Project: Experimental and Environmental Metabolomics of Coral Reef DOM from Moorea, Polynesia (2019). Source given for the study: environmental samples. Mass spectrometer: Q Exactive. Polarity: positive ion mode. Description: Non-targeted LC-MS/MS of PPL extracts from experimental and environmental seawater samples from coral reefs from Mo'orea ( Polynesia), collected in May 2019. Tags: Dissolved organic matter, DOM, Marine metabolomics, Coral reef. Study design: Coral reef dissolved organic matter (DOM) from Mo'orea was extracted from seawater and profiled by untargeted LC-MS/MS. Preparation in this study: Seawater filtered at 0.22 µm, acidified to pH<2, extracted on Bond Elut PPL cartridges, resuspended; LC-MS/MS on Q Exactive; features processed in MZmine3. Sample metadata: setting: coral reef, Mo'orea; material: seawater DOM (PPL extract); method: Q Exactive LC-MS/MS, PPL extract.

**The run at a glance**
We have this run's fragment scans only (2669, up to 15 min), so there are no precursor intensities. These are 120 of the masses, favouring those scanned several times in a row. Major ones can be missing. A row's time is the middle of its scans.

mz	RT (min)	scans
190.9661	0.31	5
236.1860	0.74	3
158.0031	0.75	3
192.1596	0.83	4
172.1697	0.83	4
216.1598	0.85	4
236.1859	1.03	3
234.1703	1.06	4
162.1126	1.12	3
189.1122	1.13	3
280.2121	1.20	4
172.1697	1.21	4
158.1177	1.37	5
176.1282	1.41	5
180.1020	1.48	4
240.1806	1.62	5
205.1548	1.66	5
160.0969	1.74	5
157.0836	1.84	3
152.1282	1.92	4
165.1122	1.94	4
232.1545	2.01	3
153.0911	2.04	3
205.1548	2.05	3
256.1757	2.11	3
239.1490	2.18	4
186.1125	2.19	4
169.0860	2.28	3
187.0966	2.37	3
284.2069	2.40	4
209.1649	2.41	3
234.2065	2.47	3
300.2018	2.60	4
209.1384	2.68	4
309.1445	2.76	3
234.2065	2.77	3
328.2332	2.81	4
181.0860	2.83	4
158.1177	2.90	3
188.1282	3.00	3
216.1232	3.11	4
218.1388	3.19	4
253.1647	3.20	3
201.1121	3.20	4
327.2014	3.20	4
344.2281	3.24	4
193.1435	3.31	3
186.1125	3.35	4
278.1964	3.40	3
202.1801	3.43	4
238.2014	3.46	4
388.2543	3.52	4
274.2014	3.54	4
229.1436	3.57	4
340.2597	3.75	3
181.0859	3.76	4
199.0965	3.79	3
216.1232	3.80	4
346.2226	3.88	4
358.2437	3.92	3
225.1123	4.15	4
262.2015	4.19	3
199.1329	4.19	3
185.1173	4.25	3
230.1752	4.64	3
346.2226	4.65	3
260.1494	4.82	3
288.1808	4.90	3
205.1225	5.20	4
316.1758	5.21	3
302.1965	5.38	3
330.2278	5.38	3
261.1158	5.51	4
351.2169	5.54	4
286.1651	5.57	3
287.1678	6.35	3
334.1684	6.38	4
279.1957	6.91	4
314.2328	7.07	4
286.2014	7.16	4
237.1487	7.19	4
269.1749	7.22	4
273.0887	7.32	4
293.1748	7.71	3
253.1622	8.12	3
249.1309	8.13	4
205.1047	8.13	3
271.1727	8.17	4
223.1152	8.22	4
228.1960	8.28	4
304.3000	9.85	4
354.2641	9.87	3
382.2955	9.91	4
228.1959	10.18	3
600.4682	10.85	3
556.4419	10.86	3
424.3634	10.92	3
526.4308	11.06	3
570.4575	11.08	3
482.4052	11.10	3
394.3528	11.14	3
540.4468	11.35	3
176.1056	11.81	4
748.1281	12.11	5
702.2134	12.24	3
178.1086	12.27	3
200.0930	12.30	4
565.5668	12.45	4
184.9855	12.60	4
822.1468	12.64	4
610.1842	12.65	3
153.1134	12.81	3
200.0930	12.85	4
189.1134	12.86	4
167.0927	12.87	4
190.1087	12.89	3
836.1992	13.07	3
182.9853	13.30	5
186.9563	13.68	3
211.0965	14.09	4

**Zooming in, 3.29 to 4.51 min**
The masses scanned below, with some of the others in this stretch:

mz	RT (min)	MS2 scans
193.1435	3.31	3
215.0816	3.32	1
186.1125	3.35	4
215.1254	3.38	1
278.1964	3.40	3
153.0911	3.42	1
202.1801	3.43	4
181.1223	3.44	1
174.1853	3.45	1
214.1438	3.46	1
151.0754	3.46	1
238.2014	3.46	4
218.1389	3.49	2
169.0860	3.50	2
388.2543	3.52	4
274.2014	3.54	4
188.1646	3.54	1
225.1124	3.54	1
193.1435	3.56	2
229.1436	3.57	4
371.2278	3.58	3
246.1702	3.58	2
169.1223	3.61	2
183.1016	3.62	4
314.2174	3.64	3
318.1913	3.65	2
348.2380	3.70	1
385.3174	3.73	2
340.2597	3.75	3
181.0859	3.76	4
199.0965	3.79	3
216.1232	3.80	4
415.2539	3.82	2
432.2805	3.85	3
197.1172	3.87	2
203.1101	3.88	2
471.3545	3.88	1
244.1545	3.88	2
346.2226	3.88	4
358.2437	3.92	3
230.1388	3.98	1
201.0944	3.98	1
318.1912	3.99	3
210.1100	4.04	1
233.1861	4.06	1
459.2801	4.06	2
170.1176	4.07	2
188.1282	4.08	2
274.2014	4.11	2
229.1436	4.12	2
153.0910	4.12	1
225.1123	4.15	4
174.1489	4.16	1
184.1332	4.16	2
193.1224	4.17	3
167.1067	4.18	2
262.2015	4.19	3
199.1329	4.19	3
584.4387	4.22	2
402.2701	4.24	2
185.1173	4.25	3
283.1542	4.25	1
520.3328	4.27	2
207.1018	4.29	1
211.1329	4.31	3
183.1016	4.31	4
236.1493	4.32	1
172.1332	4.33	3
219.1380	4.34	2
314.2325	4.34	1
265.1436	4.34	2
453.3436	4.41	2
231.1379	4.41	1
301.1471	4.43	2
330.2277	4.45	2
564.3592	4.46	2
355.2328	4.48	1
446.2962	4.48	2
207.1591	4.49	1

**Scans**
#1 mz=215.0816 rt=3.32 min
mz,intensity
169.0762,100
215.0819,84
Likely formula C12H10N2O2 ([M+H]+, ion C12H11N2O2+).
Structure candidates for C12H10N2O2 [M+H]+, most likely first: 4,9-dihydro-3H-pyrido[3,4-b]indole-3-carboxylic acid, O=C(O)C1Cc2c([nH]c3ccccc23)C=N1 18%; O=C(O)C1=C2N=c3ccccc3=C2CCN1 (in silico) 3%; none of these 79%
Peaks: 215.0819: precursor; 169.0762: C11H9N2+ (loss of CH2O2)

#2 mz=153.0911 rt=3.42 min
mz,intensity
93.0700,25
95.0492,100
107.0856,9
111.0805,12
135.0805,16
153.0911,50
Ion formula C9H13O2+; adduct and structure open.
Peaks: 153.0911: precursor; 135.0805: C9H11O+ (loss of H2O); 111.0805: C7H11O+ (loss of C2H2O); 107.0856: C8H11+ (loss of CH2O2); 95.0492: C6H7O+ (loss of C3H6O); 93.0700: C7H9+ (loss of C2H4O2)

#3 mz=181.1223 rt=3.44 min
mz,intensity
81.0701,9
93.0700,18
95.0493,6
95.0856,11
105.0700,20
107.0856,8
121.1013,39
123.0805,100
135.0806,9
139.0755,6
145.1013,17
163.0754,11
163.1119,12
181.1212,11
Ion formula C11H17O2+; adduct and structure open.
Peaks: 181.1212: precursor; 163.1119: C11H15O+ (loss of H2O); 145.1013: C11H13+ (loss of 2 H2O); 139.0755: C8H11O2+ (loss of C3H6); 135.0806: C9H11O+ (loss of C2H6O); 107.0856: C8H11+ (loss of C3H6O2); 105.0700: C8H9+ (loss of C3H8O2); 95.0856: C7H11+ (loss of C4H6O2); 95.0493: C6H7O+ (loss of C5H10O); 93.0700: C7H9+ (loss of C4H8O2); 81.0701: C6H9+

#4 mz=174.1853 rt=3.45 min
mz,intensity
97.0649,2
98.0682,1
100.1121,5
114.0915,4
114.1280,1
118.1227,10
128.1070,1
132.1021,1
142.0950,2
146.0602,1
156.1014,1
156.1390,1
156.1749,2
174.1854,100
Likely formula C10H23NO ([M+H]+, ion C10H24NO+). Likely class: Organonitrogen compounds.
Structure candidates for C10H23NO [M+H]+, most likely first: 2-(dibutylamino)ethanol, CCCCN(CCO)CCCC 35%; none of these 65%
Peaks: 174.1854: precursor; 156.1749: C10H22N+ (loss of H2O); 118.1227: C6H16NO+ (loss of C4H8); 114.1280: C7H16N+ (loss of C3H8O); 100.1121: C6H14N+ (loss of C4H10O)

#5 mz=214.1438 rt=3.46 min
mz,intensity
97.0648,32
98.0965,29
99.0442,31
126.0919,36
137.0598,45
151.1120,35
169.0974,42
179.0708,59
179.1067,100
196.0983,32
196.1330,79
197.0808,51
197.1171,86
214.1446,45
Ion formula C11H20NO3+; adduct and structure open.
Peaks: 214.1446: precursor; 197.1171: C11H17O3+ (loss of NH3); 196.1330: C11H18NO2+ (loss of H2O); 179.1067: C11H15O2+ (loss of H2O + NH3); 151.1120: C10H15O+ (loss of CH5NO2); 137.0598: C8H9O2+; 99.0442: C5H7O2+; 97.0648: C6H9O+

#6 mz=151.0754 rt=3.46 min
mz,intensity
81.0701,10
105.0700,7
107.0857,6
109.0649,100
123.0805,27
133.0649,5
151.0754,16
Ion formula C9H11O2+; adduct and structure open.
Peaks: 151.0754: precursor; 133.0649: C9H9O+ (loss of H2O); 109.0649: C7H9O+ (loss of C2H2O); 107.0857: C8H11+ (loss of CO2); 105.0700: C8H9+ (loss of CH2O2); 81.0701: C6H9+ (loss of C3H2O2)

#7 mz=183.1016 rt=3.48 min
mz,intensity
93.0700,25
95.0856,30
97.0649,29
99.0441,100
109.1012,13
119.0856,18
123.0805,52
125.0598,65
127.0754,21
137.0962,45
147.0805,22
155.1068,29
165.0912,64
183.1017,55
Ion formula C10H15O3+; adduct and structure open.
Peaks: 183.1017: precursor; 165.0912: C10H13O2+ (loss of H2O); 155.1068: C9H15O2+ (loss of CO); 147.0805: C10H11O+ (loss of 2 H2O); 137.0962: C9H13O+ (loss of CH2O2); 127.0754: C7H11O2+ (loss of C3H4O); 125.0598: C7H9O2+ (loss of C3H6O); 119.0856: C9H11+ (loss of CH2O2 + H2O); 109.1012: C8H13+ (loss of C2H2O3); 99.0441: C5H7O2+ (loss of C5H8O); 97.0649: C6H9O+ (loss of C4H6O2); 95.0856: C7H11+ (loss of C3H4O3); 93.0700: C7H9+ (loss of C3H6O3)

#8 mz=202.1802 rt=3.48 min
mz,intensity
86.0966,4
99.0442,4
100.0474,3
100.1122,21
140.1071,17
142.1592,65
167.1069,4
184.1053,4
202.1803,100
Likely formula C11H23NO2 ([M+H]+, ion C11H24NO2+).
Peaks: 202.1803: precursor; 142.1592: C9H20N+ (loss of C2H4O2); 140.1071: C8H14NO+; 100.1122: C6H14N+; 99.0442: C5H7O2+; 86.0966: C5H12N+

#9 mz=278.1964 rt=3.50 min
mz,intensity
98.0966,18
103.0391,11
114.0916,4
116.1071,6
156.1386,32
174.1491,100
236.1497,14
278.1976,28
Ion formula C13H28NO5+; adduct and structure open. Likely class: Carboxylic acids and derivatives.
Peaks: 278.1976: precursor; 236.1497: C10H22NO5+ (loss of C3H6); 174.1491: C9H20NO2+; 156.1386: C9H18NO+; 116.1071: C6H14NO+; 114.0916: C6H12NO+; 103.0391: C4H7O3+; 98.0966: C6H12N+

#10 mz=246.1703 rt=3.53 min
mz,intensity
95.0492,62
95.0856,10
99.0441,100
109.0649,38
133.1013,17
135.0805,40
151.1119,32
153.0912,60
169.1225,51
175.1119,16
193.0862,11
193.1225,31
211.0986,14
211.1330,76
Ion formula C12H24NO4+; adduct and structure open.
Peaks: 211.1330: C12H19O3+ (loss of H2O + NH3); 193.1225: C12H17O2+ (loss of 2 H2O + NH3); 175.1119: C12H15O+; 169.1225: C10H17O2+ (loss of C2H7NO2); 153.0912: C9H13O2+; 151.1119: C10H15O+; 135.0805: C9H11O+; 109.0649: C7H9O+; 99.0441: C5H7O2+; 95.0856: C7H11+; 95.0492: C6H7O+

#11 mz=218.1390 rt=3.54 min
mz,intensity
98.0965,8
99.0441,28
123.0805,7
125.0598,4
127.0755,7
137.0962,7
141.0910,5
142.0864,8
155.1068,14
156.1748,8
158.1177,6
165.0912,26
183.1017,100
Likely formula C10H16O4 ([M+NH4]+, ion C10H20NO4+).
Structure candidates for C10H16O4 [M+NH4]+, most likely first: 6,9-dioxo-decanoic acid, CC(=O)CCC(=O)CCCCC(=O)O 22%; none of these 78%
Peaks: 183.1017: C10H15O3+ (loss of H2O + NH3); 165.0912: C10H13O2+ (loss of 2 H2O + NH3); 158.1177: C8H16NO2+ (loss of C2H4O2); 155.1068: C9H15O2+ (loss of CH5NO2); 141.0910: C8H13O2+ (loss of C2H7NO2); 137.0962: C9H13O+; 127.0755: C7H11O2+ (loss of C3H9NO2); 125.0598: C7H9O2+; 99.0441: C5H7O2+

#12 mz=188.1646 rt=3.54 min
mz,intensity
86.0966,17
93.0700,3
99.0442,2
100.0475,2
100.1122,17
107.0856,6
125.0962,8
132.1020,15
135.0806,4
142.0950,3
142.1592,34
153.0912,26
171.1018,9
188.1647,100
Likely formula C10H21NO2 ([M+H]+, ion C10H22NO2+). Likely class: Carboxylic acids and derivatives.
Structure candidates for C10H21NO2 [M+H]+, most likely first: 2-(dibutylamino)acetic acid, CCCCN(CCCC)CC(=O)O 36%; none of these 64%
Peaks: 188.1647: precursor; 142.1592: C9H20N+ (loss of CH2O2); 132.1020: C6H14NO2+ (loss of C4H8); 125.0962: C8H13O+; 107.0856: C8H11+; 100.1122: C6H14N+ (loss of C4H8O2); 99.0442: C5H7O2+; 93.0700: C7H9+; 86.0966: C5H12N+

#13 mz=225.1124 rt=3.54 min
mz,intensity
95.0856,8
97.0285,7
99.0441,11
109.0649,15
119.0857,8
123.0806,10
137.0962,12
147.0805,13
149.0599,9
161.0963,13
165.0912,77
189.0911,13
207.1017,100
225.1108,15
Likely formula C12H16O4 ([M+H]+, ion C12H17O4+).
Peaks: 225.1108: precursor; 207.1017: C12H15O3+ (loss of H2O); 189.0911: C12H13O2+ (loss of 2 H2O); 165.0912: C10H13O2+ (loss of C2H4O2); 161.0963: C11H13O+ (loss of CH2O2 + H2O); 149.0599: C9H9O2+ (loss of C3H8O2); 147.0805: C10H11O+ (loss of C2H6O3); 137.0962: C9H13O+ (loss of C3H4O3); 119.0857: C9H11+; 109.0649: C7H9O+; 99.0441: C5H7O2+; 97.0285: C5H5O2+; 95.0856: C7H11+

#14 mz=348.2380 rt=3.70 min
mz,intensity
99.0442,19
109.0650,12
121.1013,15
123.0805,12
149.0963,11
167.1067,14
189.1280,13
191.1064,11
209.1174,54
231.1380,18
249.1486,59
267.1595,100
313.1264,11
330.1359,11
Best ion formula, uncertain: C17H34NO6+.
Peaks: 267.1595: C15H23O4+; 249.1486: C15H21O3+; 231.1380: C15H19O2+; 191.1064: C12H15O2+; 189.1280: C13H17O+; 167.1067: C10H15O2+; 149.0963: C10H13O+; 109.0650: C7H9O+; 99.0442: C5H7O2+

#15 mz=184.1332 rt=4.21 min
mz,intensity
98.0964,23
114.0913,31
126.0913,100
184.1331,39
Likely formula C10H17NO2 ([M+H]+, ion C10H18NO2+).
Structure candidates for C10H17NO2 [M+H]+, most likely first: 1-(3-oxobutyl)azepan-2-one, CC(=O)CCN1CCCCCC1=O 32%; none of these 68%
Peaks: 184.1331: precursor; 126.0913: C7H12NO+ (loss of C3H6O); 114.0913: C6H12NO+ (loss of C4H6O); 98.0964: C6H12N+ (loss of C4H6O2)

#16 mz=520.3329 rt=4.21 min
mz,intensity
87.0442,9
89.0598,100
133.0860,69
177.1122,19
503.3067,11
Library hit: undecaethylene glycol; C22H46O12; [M+NH4]+; OCCOCCOCCOCCOCCOCCOCCOCCOCCOCCOCCO. (Organic oxygen compounds > Organooxygen compounds).
Peaks: 503.3067: C22H47O12+ (loss of NH3); 177.1122: C8H17O4+ (*CCOCCOCCOCCO); 89.0598: C4H9O2+ (*CCOCCO); 87.0442: C4H7O2+

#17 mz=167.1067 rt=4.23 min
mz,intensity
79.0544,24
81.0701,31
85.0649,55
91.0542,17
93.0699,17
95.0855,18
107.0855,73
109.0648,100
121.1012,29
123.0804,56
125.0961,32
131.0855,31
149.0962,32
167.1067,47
Ion formula C10H15O2+; adduct and structure open.
Peaks: 167.1067: precursor; 149.0962: C10H13O+ (loss of H2O); 131.0855: C10H11+ (loss of 2 H2O); 125.0961: C8H13O+ (loss of C2H2O); 109.0648: C7H9O+ (loss of C3H6O); 107.0855: C8H11+ (loss of C2H4O2); 95.0855: C7H11+ (loss of C3H4O2); 93.0699: C7H9+ (loss of C3H6O2); 91.0542: C7H7+ (loss of C3H8O2); 85.0649: C5H9O+ (loss of C5H6O); 81.0701: C6H9+ (loss of C4H6O2); 79.0544: C6H7+ (loss of C4H8O2)

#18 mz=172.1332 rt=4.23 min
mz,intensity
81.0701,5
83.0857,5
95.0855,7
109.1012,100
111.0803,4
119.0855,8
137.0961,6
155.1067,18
Likely formula C9H14O2 ([M+NH4]+, ion C9H18NO2+).
Peaks: 155.1067: C9H15O2+ (loss of NH3); 137.0961: C9H13O+ (loss of H2O + NH3); 119.0855: C9H11+ (loss of 2 H2O + NH3); 111.0803: C7H11O+ (loss of C2H7NO); 109.1012: C8H13+ (loss of CH5NO2); 95.0855: C7H11+ (loss of C2H7NO2); 83.0857: C6H11+ (loss of C3H7NO2); 81.0701: C6H9+ (loss of C3H9NO2)

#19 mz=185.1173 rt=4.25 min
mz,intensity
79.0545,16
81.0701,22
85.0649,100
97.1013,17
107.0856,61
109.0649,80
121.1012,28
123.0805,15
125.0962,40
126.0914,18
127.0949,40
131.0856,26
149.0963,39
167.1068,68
Likely formula C10H16O3 ([M+H]+, ion C10H17O3+).
Peaks: 167.1068: C10H15O2+ (loss of H2O); 149.0963: C10H13O+ (loss of 2 H2O); 131.0856: C10H11+ (loss of 3 H2O); 125.0962: C8H13O+ (loss of C2H4O2); 109.0649: C7H9O+ (loss of C3H8O2); 107.0856: C8H11+ (loss of C2H6O3); 97.1013: C7H13+ (loss of C3H4O3); 85.0649: C5H9O+; 81.0701: C6H9+; 79.0545: C6H7+

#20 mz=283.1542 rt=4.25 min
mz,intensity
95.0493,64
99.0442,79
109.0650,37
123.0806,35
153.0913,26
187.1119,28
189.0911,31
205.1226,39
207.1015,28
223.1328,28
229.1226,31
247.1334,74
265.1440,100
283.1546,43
Ion formula C15H23O5+; adduct and structure open.
Peaks: 283.1546: precursor; 265.1440: C15H21O4+ (loss of H2O); 247.1334: C15H19O3+ (loss of 2 H2O); 229.1226: C15H17O2+ (loss of 3 H2O); 223.1328: C13H19O3+ (loss of C2H4O2); 207.1015: C12H15O3+ (loss of C3H8O2); 205.1226: C13H17O2+ (loss of C2H6O3); 189.0911: C12H13O2+; 187.1119: C13H15O+; 153.0913: C9H13O2+; 109.0650: C7H9O+; 99.0442: C5H7O2+; 95.0493: C6H7O+

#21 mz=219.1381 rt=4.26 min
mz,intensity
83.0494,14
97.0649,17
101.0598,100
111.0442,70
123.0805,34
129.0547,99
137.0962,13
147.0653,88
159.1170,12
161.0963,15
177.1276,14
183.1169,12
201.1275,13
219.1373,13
Ion formula C14H19O2+; adduct and structure open.
Peaks: 219.1373: precursor; 201.1275: C14H17O+ (loss of H2O); 183.1169: C14H15+ (loss of 2 H2O); 177.1276: C12H17O+ (loss of C2H2O); 161.0963: C11H13O+ (loss of C3H6O); 159.1170: C12H15+ (loss of C2H4O2); 137.0962: C9H13O+ (loss of C5H6O); 111.0442: C6H7O2+; 101.0598: C5H9O2+; 97.0649: C6H9O+; 83.0494: C5H7O+

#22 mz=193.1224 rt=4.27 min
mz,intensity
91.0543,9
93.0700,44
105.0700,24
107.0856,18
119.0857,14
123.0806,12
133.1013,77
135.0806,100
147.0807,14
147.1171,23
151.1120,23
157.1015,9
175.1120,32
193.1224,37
Ion formula C12H17O2+; adduct and structure open.
Peaks: 193.1224: precursor; 175.1120: C12H15O+ (loss of H2O); 157.1015: C12H13+ (loss of 2 H2O); 151.1120: C10H15O+ (loss of C2H2O); 147.1171: C11H15+ (loss of CH2O2); 147.0807: C10H11O+ (loss of C2H6O); 135.0806: C9H11O+ (loss of C3H6O); 119.0857: C9H11+ (loss of C3H6O2); 107.0856: C8H11+ (loss of C4H6O2); 105.0700: C8H9+ (loss of C4H8O2); 93.0700: C7H9+; 91.0543: C7H7+

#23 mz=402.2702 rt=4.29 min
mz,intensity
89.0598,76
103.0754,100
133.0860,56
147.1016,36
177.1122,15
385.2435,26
Likely COCCOCCOCCOCCOCCOCCOCCOCCO (C17H36O9, [M+NH4]+). Likely class: Organooxygen compounds.
Structure candidates for C17H36O9 [M+NH4]+, most likely first: COCCOCCOCCOCCOCCOCCOCCOCCO 77%; none of these 23%
Peaks: 385.2435: C17H37O9+ (loss of NH3); 177.1122: C8H17O4+; 147.1016: C7H15O3+ (*CCOCCOCCOC); 103.0754: C5H11O2+ (*CCOCCOC); 89.0598: C4H9O2+

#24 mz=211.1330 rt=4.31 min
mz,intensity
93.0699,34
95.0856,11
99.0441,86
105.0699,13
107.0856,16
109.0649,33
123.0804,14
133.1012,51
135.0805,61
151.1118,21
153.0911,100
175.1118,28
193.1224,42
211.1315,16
Ion formula C12H19O3+; adduct and structure open.
Peaks: 211.1315: precursor; 193.1224: C12H17O2+ (loss of H2O); 175.1118: C12H15O+ (loss of 2 H2O); 153.0911: C9H13O2+ (loss of C3H6O); 151.1118: C10H15O+ (loss of C2H4O2); 135.0805: C9H11O+ (loss of C3H8O2); 109.0649: C7H9O+; 107.0856: C8H11+; 105.0699: C8H9+; 99.0441: C5H7O2+; 95.0856: C7H11+; 93.0699: C7H9+

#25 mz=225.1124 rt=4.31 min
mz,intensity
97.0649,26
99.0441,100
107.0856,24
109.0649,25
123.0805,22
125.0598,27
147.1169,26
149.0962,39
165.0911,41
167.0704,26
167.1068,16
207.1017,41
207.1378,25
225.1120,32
Ion formula C12H17O4+; adduct and structure open.
Peaks: 225.1120: precursor; 207.1017: C12H15O3+ (loss of H2O); 167.1068: C10H15O2+ (loss of C2H2O2); 167.0704: C9H11O3+ (loss of C3H6O); 165.0911: C10H13O2+ (loss of C2H4O2); 149.0962: C10H13O+ (loss of C2H4O3); 147.1169: C11H15+ (loss of CH2O4); 125.0598: C7H9O2+; 109.0649: C7H9O+; 107.0856: C8H11+; 99.0441: C5H7O2+; 97.0649: C6H9O+

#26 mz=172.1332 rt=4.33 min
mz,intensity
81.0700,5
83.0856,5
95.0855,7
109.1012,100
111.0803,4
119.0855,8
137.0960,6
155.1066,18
Ion formula C9H18NO2+; adduct and structure open.
Peaks: 155.1066: C9H15O2+ (loss of NH3); 137.0960: C9H13O+ (loss of H2O + NH3); 119.0855: C9H11+ (loss of 2 H2O + NH3); 111.0803: C7H11O+ (loss of C2H7NO); 109.1012: C8H13+ (loss of CH5NO2); 95.0855: C7H11+ (loss of C2H7NO2); 83.0856: C6H11+ (loss of C3H7NO2); 81.0700: C6H9+ (loss of C3H9NO2)

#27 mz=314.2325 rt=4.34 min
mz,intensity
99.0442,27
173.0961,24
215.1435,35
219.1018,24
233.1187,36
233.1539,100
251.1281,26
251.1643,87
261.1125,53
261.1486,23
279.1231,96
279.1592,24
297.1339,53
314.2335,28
Best ion formula, uncertain: C17H32NO4+.

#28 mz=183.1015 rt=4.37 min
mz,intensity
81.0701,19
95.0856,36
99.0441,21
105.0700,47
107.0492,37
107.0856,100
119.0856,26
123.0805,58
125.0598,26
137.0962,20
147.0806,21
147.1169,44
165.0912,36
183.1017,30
Ion formula C10H15O3+; adduct and structure open.
Peaks: 183.1017: precursor; 165.0912: C10H13O2+ (loss of H2O); 147.0806: C10H11O+ (loss of 2 H2O); 137.0962: C9H13O+ (loss of CH2O2); 125.0598: C7H9O2+ (loss of C3H6O); 119.0856: C9H11+ (loss of CH2O2 + H2O); 107.0856: C8H11+ (loss of C2H4O3); 107.0492: C7H7O+ (loss of C3H8O2); 105.0700: C8H9+ (loss of C2H6O3); 99.0441: C5H7O2+ (loss of C5H8O); 95.0856: C7H11+ (loss of C3H4O3); 81.0701: C6H9+

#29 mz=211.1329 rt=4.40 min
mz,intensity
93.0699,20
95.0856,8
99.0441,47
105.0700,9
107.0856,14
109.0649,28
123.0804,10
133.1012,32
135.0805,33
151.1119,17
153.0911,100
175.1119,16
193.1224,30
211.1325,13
Ion formula C12H19O3+; adduct and structure open.
Peaks: 211.1325: precursor; 193.1224: C12H17O2+ (loss of H2O); 175.1119: C12H15O+ (loss of 2 H2O); 153.0911: C9H13O2+ (loss of C3H6O); 151.1119: C10H15O+ (loss of C2H4O2); 135.0805: C9H11O+ (loss of C3H8O2); 109.0649: C7H9O+; 107.0856: C8H11+; 105.0700: C8H9+; 99.0441: C5H7O2+; 95.0856: C7H11+; 93.0699: C7H9+

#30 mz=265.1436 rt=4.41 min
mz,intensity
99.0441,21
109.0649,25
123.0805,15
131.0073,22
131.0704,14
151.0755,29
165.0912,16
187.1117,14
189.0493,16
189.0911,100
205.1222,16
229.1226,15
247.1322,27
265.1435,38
Ion formula C15H21O4+; adduct and structure open.
Peaks: 265.1435: precursor; 247.1322: C15H19O3+ (loss of H2O); 229.1226: C15H17O2+ (loss of 2 H2O); 205.1222: C13H17O2+ (loss of C2H4O2); 189.0911: C12H13O2+ (loss of C3H8O2); 187.1117: C13H15O+ (loss of C2H6O3); 165.0912: C10H13O2+; 151.0755: C9H11O2+; 131.0704: C6H11O3+; 109.0649: C7H9O+; 99.0441: C5H7O2+

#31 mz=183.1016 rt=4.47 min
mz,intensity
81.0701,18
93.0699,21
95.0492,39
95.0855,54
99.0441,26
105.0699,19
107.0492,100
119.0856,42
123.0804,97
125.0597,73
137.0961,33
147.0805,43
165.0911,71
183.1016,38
Ion formula C10H15O3+; adduct and structure open.
Peaks: 183.1016: precursor; 165.0911: C10H13O2+ (loss of H2O); 147.0805: C10H11O+ (loss of 2 H2O); 137.0961: C9H13O+ (loss of CH2O2); 125.0597: C7H9O2+ (loss of C3H6O); 119.0856: C9H11+ (loss of CH2O2 + H2O); 107.0492: C7H7O+ (loss of C3H8O2); 105.0699: C8H9+ (loss of C2H6O3); 99.0441: C5H7O2+ (loss of C5H8O); 95.0855: C7H11+ (loss of C3H4O3); 95.0492: C6H7O+ (loss of C4H8O2); 93.0699: C7H9+ (loss of C3H6O3); 81.0701: C6H9+

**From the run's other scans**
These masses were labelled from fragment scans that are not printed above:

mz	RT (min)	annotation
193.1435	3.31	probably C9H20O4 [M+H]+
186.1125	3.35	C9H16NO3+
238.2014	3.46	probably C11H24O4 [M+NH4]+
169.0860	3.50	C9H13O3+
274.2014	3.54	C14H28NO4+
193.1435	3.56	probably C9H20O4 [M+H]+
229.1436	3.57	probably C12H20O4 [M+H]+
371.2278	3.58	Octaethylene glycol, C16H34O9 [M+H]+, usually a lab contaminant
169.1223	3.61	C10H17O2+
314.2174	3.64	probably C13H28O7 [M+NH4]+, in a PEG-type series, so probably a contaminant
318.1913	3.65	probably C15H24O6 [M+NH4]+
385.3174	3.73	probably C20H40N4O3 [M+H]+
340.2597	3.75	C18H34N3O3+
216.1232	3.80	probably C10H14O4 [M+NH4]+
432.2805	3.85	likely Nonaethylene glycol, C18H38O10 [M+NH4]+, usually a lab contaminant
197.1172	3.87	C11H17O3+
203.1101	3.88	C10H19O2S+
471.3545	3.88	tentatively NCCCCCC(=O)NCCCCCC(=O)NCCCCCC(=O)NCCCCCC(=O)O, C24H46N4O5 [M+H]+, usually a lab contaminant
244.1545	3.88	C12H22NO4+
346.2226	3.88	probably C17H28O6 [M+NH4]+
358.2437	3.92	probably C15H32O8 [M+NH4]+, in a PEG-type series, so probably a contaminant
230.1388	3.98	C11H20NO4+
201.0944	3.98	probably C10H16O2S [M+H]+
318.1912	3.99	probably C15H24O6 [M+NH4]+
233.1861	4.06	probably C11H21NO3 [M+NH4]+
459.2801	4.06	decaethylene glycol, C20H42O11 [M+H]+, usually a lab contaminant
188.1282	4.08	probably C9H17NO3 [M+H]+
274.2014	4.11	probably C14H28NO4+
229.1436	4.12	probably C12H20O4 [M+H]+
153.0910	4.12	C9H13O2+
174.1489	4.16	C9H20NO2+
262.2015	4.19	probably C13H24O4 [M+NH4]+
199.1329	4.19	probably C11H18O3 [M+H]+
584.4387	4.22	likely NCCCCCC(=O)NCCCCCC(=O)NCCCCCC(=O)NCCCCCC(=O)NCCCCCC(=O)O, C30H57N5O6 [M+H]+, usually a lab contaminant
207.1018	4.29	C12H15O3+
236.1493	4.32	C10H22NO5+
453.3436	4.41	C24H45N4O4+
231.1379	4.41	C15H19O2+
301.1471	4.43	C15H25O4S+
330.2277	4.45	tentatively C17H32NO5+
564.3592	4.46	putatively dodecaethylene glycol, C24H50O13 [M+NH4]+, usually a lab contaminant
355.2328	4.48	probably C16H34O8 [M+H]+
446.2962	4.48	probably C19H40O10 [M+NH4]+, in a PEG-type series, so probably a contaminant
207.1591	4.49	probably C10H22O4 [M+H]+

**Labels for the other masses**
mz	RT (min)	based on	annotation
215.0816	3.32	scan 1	probably C12H10N2O2 [M+H]+
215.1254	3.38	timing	probably [M+Na]+ of the molecule that gives 193.1435 (C9H20O4)
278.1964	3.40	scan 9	C13H28NO5+
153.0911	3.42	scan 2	C9H13O2+
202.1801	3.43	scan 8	probably C11H23NO2 [M+H]+
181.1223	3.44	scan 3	C11H17O2+
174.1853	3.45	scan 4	probably C10H23NO [M+H]+
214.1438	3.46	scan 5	C11H20NO3+
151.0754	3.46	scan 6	C9H11O2+
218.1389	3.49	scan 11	probably C10H16O4 [M+NH4]+
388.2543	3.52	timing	probably [M+NH4]+ of the molecule that gives 371.2278 (Octaethylene glycol), usually a lab contaminant
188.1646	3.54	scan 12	probably C10H21NO2 [M+H]+
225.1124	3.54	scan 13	probably C12H16O4 [M+H]+
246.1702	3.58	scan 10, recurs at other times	C12H24NO4+ (perhaps background, or a peak's tail)
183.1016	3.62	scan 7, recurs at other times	C10H15O3+ (perhaps background, or a peak's tail)
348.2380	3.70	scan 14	tentatively C17H34NO6+
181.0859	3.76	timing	probably [M+H-H2O]+ of the molecule that gives 216.1232 (C10H14O4)
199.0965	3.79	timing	probably [M+H]+ of the molecule that gives 216.1232 (C10H14O4)
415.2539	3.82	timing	probably [M+H]+ of the molecule that gives 432.2805 (likely Nonaethylene glycol), usually a lab contaminant
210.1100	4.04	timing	probably [M+Na]+ of the molecule that gives 188.1282 (C9H17NO3)
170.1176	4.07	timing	probably [M+H-H2O]+ of the molecule that gives 188.1282 (C9H17NO3)
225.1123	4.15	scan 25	C12H17O4+
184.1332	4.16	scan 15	probably C10H17NO2 [M+H]+
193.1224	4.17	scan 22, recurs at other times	C12H17O2+ (perhaps background, or a peak's tail)
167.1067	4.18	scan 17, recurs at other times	C10H15O2+ (perhaps background, or a peak's tail)
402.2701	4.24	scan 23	likely COCCOCCOCCOCCOCCOCCOCCOCCO, C17H36O9 [M+NH4]+, usually a lab contaminant
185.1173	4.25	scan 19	probably C10H16O3 [M+H]+
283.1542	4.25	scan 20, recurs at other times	C15H23O5+ (perhaps background, or a peak's tail)
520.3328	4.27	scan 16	putatively undecaethylene glycol, C22H46O12 [M+NH4]+, usually a lab contaminant
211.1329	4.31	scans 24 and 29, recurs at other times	C12H19O3+ (perhaps background, or a peak's tail)
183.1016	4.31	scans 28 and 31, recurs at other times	C10H15O3+ (perhaps background, or a peak's tail)
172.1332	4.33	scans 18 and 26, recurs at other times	probably C9H14O2 [M+NH4]+ (perhaps background, or a peak's tail)
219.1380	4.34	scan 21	C14H19O2+
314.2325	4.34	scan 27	tentatively C17H32NO4+
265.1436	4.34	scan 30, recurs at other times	C15H21O4+ (perhaps background, or a peak's tail)

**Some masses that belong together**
- At 3.31 min, 2 masses probably come from one molecule, C9H20O4: 193.1435 [M+H]+ and 215.1254 [M+Na]+.
- At 3.58 min, 2 masses probably come from one molecule, Octaethylene glycol (C16H34O9), usually a lab contaminant: 371.2278 [M+H]+ and 388.2543 [M+NH4]+.
- At 3.80 min, 3 masses probably come from one molecule, C10H14O4: 216.1232 [M+NH4]+, 199.0965 [M+H]+ and 181.0859 [M+H-H2O]+.
- At 3.85 min, 2 masses probably come from one molecule, likely Nonaethylene glycol (C18H38O10), usually a lab contaminant: 432.2805 [M+NH4]+ and 415.2539 [M+H]+.
- At 4.08 min, 3 masses probably come from one molecule, C9H17NO3: 188.1282 [M+H]+, 210.1100 [M+Na]+ and 170.1176 [M+H-H2O]+.